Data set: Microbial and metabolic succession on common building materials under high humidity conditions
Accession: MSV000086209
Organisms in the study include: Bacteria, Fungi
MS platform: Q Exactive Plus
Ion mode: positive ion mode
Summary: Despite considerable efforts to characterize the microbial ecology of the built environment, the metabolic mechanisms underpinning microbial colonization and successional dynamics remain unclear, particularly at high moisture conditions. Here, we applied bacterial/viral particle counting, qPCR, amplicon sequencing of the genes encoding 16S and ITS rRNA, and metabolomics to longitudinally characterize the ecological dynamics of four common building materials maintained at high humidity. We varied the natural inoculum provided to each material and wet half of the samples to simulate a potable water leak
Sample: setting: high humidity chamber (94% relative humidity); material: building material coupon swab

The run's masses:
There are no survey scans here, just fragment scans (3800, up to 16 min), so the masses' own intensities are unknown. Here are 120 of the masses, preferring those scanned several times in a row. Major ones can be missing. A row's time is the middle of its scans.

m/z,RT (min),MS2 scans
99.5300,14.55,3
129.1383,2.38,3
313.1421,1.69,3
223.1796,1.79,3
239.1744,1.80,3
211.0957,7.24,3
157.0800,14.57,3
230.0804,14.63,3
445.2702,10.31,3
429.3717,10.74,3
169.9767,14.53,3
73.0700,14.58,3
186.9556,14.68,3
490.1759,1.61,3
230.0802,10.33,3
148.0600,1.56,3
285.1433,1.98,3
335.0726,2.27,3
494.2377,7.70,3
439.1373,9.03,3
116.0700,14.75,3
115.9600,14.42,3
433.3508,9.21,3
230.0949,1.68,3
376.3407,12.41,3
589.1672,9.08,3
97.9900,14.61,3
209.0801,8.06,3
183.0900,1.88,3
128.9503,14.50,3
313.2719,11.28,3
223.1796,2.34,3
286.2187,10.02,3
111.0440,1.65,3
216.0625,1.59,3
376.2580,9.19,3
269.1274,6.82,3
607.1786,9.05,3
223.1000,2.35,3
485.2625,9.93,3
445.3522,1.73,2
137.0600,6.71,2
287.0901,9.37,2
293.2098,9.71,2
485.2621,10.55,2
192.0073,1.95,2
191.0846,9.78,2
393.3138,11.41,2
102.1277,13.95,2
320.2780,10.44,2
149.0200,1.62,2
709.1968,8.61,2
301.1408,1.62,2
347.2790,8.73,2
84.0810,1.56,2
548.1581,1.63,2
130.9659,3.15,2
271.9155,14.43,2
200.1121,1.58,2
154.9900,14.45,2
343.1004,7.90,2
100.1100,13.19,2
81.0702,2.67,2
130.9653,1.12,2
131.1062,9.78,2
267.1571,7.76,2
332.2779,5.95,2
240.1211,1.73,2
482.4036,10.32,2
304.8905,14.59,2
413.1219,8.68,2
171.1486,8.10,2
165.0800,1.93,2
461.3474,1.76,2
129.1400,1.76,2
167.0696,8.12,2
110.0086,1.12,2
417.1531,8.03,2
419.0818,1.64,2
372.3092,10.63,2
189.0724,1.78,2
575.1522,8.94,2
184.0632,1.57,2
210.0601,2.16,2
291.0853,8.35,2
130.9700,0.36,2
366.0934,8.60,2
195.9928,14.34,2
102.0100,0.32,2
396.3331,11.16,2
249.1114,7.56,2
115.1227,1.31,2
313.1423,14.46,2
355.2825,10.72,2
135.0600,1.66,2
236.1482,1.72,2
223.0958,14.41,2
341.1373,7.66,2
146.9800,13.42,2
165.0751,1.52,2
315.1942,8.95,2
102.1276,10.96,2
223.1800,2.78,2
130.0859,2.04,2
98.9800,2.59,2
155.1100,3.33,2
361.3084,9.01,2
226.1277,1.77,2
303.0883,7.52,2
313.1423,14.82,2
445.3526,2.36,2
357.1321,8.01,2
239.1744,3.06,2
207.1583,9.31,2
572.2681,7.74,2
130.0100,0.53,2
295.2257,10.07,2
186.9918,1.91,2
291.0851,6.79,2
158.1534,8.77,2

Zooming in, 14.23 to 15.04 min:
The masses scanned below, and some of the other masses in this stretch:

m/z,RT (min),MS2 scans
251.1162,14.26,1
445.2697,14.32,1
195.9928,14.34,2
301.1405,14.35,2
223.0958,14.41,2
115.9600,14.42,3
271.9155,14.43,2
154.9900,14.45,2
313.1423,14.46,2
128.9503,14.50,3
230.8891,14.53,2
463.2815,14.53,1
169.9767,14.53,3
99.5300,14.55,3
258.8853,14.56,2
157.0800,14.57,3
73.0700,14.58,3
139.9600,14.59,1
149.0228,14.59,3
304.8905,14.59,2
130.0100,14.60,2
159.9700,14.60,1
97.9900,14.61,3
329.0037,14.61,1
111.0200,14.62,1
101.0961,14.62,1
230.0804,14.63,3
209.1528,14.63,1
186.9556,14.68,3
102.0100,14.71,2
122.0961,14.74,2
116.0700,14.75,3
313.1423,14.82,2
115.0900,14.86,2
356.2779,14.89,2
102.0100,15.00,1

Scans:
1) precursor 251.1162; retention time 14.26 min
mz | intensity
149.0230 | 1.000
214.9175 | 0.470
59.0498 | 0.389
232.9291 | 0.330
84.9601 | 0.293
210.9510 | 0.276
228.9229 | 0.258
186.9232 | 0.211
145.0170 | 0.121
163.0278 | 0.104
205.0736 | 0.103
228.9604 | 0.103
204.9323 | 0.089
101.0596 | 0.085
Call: Small ions: 101.0596 C5H9O2+, 59.0498 C3H7O+. No confident formula. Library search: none.

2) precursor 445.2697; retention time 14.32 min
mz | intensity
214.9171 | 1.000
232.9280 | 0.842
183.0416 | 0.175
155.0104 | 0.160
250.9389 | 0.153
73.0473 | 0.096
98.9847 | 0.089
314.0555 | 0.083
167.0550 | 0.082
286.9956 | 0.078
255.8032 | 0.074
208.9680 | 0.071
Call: Best ion formula, uncertain: C23H42O6P+. Another ion of the same compound would help confirm this. Some main peaks are unassigned, so the spectrum may be mixed.

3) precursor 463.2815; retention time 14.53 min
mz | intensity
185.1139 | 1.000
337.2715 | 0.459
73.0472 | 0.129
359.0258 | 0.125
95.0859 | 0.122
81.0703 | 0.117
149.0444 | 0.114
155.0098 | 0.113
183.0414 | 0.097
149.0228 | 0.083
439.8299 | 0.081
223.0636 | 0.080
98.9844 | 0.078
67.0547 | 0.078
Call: Best ion formula, uncertain: C23H44O7P+. Some main peaks are unassigned, so the spectrum may be mixed.

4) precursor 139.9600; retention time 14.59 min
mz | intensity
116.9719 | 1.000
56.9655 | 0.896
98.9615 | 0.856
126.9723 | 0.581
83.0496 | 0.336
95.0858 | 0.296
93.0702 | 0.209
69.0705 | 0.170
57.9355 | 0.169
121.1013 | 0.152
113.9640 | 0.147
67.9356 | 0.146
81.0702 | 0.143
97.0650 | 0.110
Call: No confident formula. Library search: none.

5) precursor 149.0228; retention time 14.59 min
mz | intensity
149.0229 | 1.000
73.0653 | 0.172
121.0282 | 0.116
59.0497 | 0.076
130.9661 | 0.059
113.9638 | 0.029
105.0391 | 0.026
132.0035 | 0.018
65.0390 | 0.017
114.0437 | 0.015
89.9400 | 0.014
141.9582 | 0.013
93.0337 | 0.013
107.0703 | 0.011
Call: Composition C8H5O3+; not identified further. This scan alone may not settle the call.

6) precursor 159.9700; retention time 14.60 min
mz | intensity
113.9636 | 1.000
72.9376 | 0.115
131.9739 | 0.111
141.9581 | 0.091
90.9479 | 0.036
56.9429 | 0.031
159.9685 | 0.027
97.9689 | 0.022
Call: Likely inorganic or metal-containing ion.

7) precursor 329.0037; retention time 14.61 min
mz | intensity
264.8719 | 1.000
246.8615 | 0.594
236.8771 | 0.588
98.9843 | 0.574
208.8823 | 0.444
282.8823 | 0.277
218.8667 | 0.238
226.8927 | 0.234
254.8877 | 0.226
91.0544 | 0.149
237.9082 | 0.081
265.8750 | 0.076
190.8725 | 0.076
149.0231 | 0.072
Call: Likely inorganic or metal-containing ion.

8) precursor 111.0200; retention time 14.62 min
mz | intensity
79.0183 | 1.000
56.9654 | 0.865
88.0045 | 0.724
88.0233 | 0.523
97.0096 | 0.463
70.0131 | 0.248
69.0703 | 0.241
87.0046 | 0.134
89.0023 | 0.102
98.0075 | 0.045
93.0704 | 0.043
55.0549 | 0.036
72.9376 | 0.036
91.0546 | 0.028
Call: No confident formula. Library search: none.

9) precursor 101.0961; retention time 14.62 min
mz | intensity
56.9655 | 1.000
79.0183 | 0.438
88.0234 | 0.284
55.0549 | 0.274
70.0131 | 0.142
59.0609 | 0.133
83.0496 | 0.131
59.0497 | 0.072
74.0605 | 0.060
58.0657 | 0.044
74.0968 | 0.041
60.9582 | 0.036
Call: Best ion formula, uncertain: C6H13O+. This scan alone may not settle the call. Some main peaks are unassigned, so the spectrum may be mixed.

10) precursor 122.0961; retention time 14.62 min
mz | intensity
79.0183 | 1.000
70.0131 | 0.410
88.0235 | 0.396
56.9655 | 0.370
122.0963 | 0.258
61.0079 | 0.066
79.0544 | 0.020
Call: Composition C8H12N+; not identified further. This scan alone may not settle the call. Some main peaks are unassigned, so the spectrum may be mixed.

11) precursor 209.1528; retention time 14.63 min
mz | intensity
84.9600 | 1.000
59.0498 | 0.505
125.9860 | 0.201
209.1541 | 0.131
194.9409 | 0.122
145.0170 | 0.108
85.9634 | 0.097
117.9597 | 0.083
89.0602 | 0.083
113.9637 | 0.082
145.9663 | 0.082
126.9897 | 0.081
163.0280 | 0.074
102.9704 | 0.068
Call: Composition C13H21O2+; not identified further. This scan alone may not settle the call. Some main peaks are unassigned, so the spectrum may be mixed.

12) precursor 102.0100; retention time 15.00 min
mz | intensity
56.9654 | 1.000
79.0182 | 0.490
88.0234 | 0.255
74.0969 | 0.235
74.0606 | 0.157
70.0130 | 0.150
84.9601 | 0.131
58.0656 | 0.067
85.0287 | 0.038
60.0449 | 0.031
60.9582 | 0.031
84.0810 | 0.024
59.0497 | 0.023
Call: Small ions: 79.0182 C5H3O+. No confident formula. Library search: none.

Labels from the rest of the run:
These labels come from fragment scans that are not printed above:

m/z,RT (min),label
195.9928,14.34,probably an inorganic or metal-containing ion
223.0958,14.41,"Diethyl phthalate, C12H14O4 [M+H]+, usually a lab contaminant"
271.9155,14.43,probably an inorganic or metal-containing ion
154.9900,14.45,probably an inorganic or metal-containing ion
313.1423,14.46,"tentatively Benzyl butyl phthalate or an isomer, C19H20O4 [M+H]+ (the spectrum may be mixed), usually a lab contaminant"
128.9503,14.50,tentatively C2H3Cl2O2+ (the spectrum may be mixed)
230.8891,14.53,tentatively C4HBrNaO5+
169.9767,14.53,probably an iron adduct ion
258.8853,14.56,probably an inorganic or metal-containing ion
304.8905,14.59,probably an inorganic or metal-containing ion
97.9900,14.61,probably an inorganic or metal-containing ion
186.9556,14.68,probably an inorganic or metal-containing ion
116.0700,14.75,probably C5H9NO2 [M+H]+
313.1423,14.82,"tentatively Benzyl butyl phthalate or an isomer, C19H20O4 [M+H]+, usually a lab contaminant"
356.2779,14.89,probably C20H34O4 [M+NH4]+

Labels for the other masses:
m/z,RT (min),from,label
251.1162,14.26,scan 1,unknown
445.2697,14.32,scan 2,tentatively C23H42O6P+ (the spectrum may be mixed)
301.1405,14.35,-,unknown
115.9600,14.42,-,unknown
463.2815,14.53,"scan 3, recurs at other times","tentatively C23H44O7P+ (the spectrum may be mixed) (perhaps background, or a peak's tail)"
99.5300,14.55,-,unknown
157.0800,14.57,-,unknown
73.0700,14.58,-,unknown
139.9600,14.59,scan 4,unknown
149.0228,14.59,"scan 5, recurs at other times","probably C8H5O3+ (perhaps background, or a peak's tail)"
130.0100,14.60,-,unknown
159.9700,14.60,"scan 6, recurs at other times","probably an inorganic or metal-containing ion (perhaps background, or a peak's tail)"
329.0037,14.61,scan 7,probably an inorganic or metal-containing ion
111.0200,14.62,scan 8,unknown
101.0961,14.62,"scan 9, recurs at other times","tentatively C6H13O+ (the spectrum may be mixed) (perhaps background, or a peak's tail)"
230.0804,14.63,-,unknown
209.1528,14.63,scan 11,probably C13H21O2+ (the spectrum may be mixed)
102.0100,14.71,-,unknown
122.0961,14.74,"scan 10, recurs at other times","probably C8H12N+ (the spectrum may be mixed) (perhaps background, or a peak's tail)"
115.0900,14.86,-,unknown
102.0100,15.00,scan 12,unknown